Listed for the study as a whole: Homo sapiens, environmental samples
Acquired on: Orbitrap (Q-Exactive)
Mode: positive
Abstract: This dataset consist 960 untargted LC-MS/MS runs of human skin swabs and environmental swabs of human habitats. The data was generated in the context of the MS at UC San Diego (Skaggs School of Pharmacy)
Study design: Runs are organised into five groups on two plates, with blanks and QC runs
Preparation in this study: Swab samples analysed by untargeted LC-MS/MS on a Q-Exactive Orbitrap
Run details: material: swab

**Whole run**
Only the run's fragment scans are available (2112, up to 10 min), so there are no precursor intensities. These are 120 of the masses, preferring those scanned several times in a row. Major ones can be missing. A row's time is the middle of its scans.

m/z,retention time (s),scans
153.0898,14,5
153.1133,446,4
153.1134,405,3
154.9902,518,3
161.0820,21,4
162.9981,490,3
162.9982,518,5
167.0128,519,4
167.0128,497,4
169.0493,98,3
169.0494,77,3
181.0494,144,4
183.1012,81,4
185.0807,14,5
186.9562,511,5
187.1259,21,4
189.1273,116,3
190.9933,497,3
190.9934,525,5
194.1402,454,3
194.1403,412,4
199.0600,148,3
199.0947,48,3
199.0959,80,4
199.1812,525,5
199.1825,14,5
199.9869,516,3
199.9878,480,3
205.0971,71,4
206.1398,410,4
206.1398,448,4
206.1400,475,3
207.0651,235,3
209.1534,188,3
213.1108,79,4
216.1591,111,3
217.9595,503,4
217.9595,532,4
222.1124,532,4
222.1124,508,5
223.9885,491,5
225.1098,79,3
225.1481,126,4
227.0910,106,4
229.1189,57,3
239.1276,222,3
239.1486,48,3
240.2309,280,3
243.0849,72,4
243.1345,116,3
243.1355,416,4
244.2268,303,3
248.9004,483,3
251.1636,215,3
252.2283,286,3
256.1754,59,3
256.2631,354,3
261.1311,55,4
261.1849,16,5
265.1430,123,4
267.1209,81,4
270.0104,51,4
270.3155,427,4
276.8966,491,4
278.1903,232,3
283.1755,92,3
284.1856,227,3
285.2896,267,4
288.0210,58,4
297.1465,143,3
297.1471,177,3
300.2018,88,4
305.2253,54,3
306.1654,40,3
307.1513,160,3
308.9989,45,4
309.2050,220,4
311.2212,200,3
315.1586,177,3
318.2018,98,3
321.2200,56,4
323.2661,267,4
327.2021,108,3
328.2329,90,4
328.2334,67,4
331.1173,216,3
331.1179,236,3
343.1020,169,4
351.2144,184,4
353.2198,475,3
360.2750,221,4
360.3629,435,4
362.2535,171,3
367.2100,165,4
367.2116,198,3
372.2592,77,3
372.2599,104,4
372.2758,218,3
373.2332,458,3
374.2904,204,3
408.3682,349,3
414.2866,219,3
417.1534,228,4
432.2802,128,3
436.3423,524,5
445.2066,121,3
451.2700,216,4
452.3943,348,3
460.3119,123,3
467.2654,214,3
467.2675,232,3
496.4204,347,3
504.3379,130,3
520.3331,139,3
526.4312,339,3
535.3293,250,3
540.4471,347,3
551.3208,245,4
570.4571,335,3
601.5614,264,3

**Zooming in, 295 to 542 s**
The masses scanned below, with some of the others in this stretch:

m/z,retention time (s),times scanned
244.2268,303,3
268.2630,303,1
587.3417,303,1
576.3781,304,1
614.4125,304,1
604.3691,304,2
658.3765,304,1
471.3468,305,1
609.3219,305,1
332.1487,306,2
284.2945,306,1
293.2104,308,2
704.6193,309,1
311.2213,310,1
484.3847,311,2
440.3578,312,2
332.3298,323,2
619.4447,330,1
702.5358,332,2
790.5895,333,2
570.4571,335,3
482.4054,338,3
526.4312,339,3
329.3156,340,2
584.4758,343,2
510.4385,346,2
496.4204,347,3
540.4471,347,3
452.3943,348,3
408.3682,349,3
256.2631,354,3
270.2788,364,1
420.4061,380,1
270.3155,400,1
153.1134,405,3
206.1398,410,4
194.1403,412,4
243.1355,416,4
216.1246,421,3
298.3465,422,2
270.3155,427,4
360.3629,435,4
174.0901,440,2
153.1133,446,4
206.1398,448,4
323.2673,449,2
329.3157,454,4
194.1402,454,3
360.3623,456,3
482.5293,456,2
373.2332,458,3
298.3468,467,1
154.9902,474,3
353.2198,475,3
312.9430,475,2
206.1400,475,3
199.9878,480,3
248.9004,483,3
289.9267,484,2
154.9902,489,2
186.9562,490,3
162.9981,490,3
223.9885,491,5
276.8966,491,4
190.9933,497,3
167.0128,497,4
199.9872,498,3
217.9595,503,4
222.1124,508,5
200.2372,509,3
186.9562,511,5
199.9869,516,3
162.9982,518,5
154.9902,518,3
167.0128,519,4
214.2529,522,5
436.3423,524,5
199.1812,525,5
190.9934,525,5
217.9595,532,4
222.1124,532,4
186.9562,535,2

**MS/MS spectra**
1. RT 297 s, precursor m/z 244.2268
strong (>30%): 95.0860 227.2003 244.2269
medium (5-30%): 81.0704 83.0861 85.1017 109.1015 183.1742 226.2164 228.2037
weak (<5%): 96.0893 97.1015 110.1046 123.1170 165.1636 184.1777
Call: Fragment formulas: 227.2003 C14H27O2+, 226.2164 C14H28NO+, 95.0860 C7H11+. The ion is C14H30NO2+. Class: Organonitrogen compounds.

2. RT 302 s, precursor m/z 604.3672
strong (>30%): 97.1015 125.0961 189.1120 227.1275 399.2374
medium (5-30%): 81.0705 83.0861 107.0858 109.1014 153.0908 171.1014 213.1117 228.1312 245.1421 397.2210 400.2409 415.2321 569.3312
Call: Fragment formulas: 227.1275 C12H19O4+, 189.1120 C9H17O4+, 125.0961 C8H13O+. Tentative composition C30H54NO11+.

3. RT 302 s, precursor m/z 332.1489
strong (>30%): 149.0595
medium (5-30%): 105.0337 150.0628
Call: Fragment formulas: 149.0595 C9H9O2+, 105.0337 C7H5O+. Diethylene glycol dibenzoate, O=C(OCCOCCOC(=O)c1ccccc1)c1ccccc1; C18H18O5, [M+NH4]+. No standard was run. Class: Benzene and substituted derivatives.
Chance of each structure for C18H18O5 [M+NH4]+: Diethylene glycol dibenzoate, O=C(OCCOCCOC(=O)c1ccccc1)c1ccccc1, p=0.97; none of these, p=0.03

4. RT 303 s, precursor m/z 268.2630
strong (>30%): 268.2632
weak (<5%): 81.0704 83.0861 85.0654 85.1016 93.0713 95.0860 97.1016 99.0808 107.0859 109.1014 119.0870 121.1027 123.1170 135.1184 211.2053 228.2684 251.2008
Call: Tentative composition C17H34NO+. The call may need more than this one scan.
Chance of each structure for C17H33NO [M+H]+: N-[(E)-pentadec-2-enyl]acetamide, CCCCCCCCCCCCC=CCNC(C)=O, p=0.20; none of these, p=0.80

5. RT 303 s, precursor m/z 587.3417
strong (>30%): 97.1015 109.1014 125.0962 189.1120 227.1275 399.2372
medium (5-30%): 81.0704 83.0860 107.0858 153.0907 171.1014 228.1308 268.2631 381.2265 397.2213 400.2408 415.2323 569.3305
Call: Assigned ions: 399.2372 C21H35O7+, 227.1275 C12H19O4+, 189.1120 C9H17O4+, 125.0962 C8H13O+. Tentative composition C30H51O11+.

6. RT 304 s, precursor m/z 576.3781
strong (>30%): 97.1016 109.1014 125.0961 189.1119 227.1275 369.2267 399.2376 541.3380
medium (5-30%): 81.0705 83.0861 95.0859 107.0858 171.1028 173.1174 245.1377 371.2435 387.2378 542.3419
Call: Small ions: 125.0961 C8H13O+, 109.1014 C8H13+, 107.0858 C8H11+, 97.1016 C7H13+, 83.0861 C6H11+.

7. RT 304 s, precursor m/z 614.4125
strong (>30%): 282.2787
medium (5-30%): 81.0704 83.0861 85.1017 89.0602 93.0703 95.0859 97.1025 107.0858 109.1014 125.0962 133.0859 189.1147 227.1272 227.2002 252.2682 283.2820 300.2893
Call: Small ions: 133.0859 C6H13O3+, 125.0962 C8H13O+, 95.0859 C7H11+, 89.0602 C4H9O2+, 81.0704 C6H9+.

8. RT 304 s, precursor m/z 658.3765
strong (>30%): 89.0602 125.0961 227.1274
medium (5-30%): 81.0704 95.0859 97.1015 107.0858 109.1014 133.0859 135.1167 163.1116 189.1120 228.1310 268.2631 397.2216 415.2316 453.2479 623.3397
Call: Precursor loses H2O + NH3 to 623.3397. Small ions: 133.0859 C6H13O3+, 125.0961 C8H13O+, 107.0858 C8H11+, 97.1015 C7H13+, 89.0602 C4H9O2+.

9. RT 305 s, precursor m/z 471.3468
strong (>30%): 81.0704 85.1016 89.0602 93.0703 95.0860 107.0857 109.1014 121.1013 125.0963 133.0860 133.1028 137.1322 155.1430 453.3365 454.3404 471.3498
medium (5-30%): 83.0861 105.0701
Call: Fragment formulas: 453.3365 C30H45O3+, 107.0857 C8H11+. Likely formula C30H46O4 ([M+H]+, ion C30H47O4+).

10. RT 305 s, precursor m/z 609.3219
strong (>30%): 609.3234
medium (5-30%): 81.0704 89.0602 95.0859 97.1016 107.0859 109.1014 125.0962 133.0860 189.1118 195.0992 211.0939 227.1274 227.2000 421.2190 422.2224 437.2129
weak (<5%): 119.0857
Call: Tentative composition C30H50NaO11+.

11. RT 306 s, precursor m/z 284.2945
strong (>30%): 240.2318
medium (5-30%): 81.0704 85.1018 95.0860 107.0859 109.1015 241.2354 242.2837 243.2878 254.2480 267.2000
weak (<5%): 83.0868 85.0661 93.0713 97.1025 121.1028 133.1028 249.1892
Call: Formula candidates: C18H38NO+ 0.78. The first would be C18H37NO as [M+H]+. Under C18H38NO+: assigned ions: 254.2480 C16H32NO+, 242.2837 C16H36N+, 240.2318 C15H30NO+, 109.1015 C8H13+, 95.0860 C7H11+, 81.0704 C6H9+. Precursor loses C2H2O to 242.2837.

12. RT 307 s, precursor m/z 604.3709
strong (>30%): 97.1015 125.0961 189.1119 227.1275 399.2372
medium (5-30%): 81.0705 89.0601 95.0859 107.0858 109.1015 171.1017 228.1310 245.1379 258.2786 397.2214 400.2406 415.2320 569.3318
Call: Assigned ions: 399.2372 C21H35O7+, 227.1275 C12H19O4+, 189.1119 C9H17O4+, 125.0961 C8H13O+. The ion is C30H54NO11+.

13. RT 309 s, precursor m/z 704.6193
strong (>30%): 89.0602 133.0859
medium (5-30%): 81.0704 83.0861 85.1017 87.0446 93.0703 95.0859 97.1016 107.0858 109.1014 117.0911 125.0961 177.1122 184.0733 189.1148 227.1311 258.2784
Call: Small ions: 133.0859 C6H13O3+, 125.0961 C8H13O+, 89.0602 C4H9O2+, 87.0446 C4H7O2+, 85.1017 C6H13+.

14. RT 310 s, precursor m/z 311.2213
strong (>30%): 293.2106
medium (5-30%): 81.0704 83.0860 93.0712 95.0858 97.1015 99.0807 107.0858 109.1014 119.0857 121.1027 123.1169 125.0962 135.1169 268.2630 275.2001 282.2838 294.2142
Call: Fragments: 293.2106 C18H29O3+, 275.2001 C18H27O2+, 125.0962 C8H13O+, 109.1014 C8H13+, 95.0858 C7H11+, 81.0704 C6H9+. The ion is C18H31O4+.

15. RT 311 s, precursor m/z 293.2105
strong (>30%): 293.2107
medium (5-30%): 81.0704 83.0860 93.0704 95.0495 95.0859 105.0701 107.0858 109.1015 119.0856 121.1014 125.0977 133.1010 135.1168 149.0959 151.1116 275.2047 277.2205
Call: Peaks explained: 151.1116 C10H15O+, 121.1014 C9H13+, 109.1015 C8H13+, 107.0858 C8H11+, 95.0859 C7H11+, 81.0704 C6H9+. The ion is C18H29O3+.

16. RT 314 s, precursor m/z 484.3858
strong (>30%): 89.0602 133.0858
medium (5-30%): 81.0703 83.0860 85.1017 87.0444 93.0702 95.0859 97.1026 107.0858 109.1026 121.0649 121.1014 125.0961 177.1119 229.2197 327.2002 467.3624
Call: Assigned ions: 133.0858 C6H13O3+, 89.0602 C4H9O2+. Likely formula C24H50O8 ([M+NH4]+, ion C24H54NO8+). Class: Organooxygen compounds.
Chance of each structure for C24H50O8 [M+NH4]+: CCCCCCCCCCOCCOCCOCCOCCOCCOCCOCCO, p=0.50; none of these, p=0.50

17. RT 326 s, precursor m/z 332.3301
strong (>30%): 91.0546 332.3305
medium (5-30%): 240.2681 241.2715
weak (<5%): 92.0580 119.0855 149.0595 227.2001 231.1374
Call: Fragment formulas: 240.2681 C16H34N+, 91.0546 C7H7+. The ion is C23H42N+.

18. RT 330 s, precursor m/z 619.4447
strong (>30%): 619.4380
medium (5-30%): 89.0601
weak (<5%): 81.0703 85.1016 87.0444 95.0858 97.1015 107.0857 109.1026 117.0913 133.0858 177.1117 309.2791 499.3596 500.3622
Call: Formula candidates: C32H64N2O7P+ 0.10. Small ions: 95.0858 C7H11+, 89.0601 C4H9O2+, 87.0444 C4H7O2+, 85.1016 C6H13+, 81.0703 C6H9+.

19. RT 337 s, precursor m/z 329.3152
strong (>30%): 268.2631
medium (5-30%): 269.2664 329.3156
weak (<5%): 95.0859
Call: Likely N,N-dimethyl-3-(tetradecanoylamino)propan-1-amine oxide, CCCCCCCCCCCCCC(=O)NCCC[N+](C)(C)[O-] or a close isomer (C19H40N2O2, [M+H]+). Class: Fatty Acyls.

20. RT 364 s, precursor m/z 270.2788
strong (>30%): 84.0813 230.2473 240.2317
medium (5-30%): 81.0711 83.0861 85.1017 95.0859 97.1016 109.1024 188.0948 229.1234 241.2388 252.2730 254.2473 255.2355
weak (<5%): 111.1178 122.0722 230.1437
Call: Formula candidates: C17H36NO+ 0.84. The first would be C17H35NO as [M+H]+. Under C17H36NO+: peaks explained: 254.2473 C16H32NO+, 240.2317 C15H30NO+, 230.2473 C14H32NO+, 97.1016 C7H13+, 84.0813 C5H10N+, 83.0861 C6H11+.

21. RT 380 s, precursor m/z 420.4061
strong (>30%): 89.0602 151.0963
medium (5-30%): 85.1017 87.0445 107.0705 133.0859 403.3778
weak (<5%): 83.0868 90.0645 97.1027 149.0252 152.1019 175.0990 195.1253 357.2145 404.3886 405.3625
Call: Assigned ions: 403.3778 C24H51O4+, 151.0963 C6H15O4+, 87.0445 C4H7O2+, 85.1017 C6H13+. Tentatively 2-[2-(2-octadecoxyethoxy)ethoxy]ethanol, CCCCCCCCCCCCCCCCCCOCCOCCOCCO or a related isomer (C24H50O4, [M+NH4]+). Class: Organooxygen compounds.

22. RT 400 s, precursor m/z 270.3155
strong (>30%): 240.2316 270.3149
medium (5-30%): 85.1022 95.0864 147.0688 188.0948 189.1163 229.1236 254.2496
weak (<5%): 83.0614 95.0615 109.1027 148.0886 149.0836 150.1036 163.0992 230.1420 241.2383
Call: The ion is C18H40N+. A better scan would help confirm this.

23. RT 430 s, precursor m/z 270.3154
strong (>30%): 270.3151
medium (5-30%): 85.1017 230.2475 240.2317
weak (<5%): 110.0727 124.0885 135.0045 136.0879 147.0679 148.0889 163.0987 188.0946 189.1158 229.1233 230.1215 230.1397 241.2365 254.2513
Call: Tentative composition C18H40N+. A better scan would help confirm this.

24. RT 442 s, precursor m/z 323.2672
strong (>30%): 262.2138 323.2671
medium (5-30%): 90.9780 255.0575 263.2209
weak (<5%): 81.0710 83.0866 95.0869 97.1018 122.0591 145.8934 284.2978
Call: Likely lauramidopropyl dimethylamine oxide, CCCCCCCCCCCC(=O)NCCC[N+](C)(C)[O-] or a close isomer (C17H36N2O2, [M+Na]+). Class: Fatty Acyls. This ion alone may not settle the call.

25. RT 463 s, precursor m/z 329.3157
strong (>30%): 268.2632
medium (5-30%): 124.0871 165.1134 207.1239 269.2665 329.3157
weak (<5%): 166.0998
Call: Likely formula C19H40N2O2 ([M+H]+, ion C19H41N2O2+).
Chance of each structure for C19H40N2O2 [M+H]+: N,N-dimethyl-3-(tetradecanoylamino)propan-1-amine oxide, CCCCCCCCCCCCCC(=O)NCCC[N+](C)(C)[O-], p=0.41; none of these, p=0.59

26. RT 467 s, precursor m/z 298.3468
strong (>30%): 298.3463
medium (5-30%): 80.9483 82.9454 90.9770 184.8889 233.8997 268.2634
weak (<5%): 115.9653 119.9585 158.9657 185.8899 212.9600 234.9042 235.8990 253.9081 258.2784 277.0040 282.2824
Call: Tentative composition C20H44N+.

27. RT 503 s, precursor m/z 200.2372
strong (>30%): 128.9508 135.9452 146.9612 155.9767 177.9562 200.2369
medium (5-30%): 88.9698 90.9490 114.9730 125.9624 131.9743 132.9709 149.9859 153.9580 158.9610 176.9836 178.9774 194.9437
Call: Reads as inorganic or metal-containing ion.

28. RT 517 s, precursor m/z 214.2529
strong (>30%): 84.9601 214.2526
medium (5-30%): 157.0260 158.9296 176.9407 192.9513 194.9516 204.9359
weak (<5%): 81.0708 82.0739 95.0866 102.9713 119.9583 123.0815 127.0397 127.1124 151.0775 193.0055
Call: Tentative composition C14H32N+. The call may need more than this one scan. Much of the strong signal is not assigned to this ion.

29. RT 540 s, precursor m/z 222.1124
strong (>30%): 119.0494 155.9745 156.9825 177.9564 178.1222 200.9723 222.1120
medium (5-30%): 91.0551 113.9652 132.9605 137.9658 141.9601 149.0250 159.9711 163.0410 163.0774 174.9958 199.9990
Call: The ion is C12H16NO3+. A better scan would help confirm this. Much of the strong signal is not assigned to this ion.

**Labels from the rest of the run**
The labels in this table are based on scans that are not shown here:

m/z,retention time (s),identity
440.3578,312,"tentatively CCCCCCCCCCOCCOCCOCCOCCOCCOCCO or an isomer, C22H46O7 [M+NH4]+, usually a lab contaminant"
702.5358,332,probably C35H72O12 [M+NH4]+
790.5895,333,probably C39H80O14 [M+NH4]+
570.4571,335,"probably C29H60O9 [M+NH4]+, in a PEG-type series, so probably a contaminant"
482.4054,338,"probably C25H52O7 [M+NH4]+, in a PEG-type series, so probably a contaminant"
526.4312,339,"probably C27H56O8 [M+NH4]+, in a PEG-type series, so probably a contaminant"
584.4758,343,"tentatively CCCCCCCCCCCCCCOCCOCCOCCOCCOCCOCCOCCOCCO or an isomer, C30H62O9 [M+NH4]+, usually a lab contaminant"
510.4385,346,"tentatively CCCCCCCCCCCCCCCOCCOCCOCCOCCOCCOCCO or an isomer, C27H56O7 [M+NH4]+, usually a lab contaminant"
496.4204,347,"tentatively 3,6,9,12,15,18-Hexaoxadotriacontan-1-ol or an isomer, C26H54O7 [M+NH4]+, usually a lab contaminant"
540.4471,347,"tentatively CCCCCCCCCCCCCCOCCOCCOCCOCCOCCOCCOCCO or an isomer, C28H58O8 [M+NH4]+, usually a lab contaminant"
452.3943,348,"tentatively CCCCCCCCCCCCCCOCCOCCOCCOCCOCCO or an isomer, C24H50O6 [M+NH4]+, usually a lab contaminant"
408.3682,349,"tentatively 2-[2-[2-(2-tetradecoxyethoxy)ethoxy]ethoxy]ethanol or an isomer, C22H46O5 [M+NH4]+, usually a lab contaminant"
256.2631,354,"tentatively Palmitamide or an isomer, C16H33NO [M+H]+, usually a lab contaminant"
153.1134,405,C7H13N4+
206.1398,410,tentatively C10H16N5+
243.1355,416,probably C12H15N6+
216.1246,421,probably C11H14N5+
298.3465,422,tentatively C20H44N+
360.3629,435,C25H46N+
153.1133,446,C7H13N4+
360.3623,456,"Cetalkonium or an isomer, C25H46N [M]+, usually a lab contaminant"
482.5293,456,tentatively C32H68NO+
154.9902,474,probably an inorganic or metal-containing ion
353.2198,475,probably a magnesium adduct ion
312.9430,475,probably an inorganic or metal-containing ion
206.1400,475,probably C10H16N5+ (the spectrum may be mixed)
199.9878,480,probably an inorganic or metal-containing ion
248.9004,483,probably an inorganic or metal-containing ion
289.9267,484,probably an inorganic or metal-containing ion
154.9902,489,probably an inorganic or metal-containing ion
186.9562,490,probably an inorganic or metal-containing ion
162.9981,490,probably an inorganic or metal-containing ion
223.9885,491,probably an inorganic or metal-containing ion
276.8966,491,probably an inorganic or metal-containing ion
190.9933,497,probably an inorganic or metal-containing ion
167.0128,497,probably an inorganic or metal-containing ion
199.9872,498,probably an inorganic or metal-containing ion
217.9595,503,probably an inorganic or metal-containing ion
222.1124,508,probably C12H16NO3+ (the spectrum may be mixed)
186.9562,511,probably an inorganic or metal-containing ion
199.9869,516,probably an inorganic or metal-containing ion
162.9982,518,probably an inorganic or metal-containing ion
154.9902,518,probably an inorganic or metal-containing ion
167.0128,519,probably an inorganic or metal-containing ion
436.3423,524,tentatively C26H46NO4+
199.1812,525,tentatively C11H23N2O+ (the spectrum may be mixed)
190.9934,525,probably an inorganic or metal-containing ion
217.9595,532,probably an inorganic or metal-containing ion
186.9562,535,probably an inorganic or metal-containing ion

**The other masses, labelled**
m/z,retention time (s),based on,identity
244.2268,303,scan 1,C14H30NO2+
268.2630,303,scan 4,tentatively C17H34NO+
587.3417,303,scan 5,tentatively C30H51O11+
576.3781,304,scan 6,no label
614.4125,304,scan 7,no label
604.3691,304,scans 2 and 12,tentatively C30H54NO11+
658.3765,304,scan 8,no label
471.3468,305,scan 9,probably C30H46O4 [M+H]+
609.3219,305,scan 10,tentatively C30H50NaO11+
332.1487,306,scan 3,"Diethylene glycol dibenzoate, C18H18O5 [M+NH4]+, usually a lab contaminant"
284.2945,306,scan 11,no label
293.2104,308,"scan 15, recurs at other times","C18H29O3+ (perhaps background, or a peak's tail)"
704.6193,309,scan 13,no label
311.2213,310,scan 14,C18H31O4+
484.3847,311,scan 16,probably C24H50O8 [M+NH4]+
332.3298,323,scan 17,C23H42N+
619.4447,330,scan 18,no label
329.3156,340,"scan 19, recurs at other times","likely N,N-dimethyl-3-(tetradecanoylamino)propan-1-amine oxide or an isomer, C19H40N2O2 [M+H]+, usually a lab contaminant (perhaps background, or a peak's tail)"
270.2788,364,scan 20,no label
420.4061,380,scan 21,"tentatively 2-[2-(2-octadecoxyethoxy)ethoxy]ethanol or an isomer, C24H50O4 [M+NH4]+, usually a lab contaminant"
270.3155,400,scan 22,probably C18H40N+
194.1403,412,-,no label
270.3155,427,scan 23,tentatively C18H40N+
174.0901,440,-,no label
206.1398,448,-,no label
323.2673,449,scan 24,"likely lauramidopropyl dimethylamine oxide or an isomer, C17H36N2O2 [M+Na]+, usually a lab contaminant"
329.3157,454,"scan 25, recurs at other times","probably C19H40N2O2 [M+H]+ (perhaps background, or a peak's tail)"
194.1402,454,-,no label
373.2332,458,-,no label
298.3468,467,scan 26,tentatively C20H44N+
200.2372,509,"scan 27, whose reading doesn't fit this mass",no label
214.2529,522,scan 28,tentatively C14H32N+ (the spectrum may be mixed)
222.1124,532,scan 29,probably C12H16NO3+ (the spectrum may be mixed)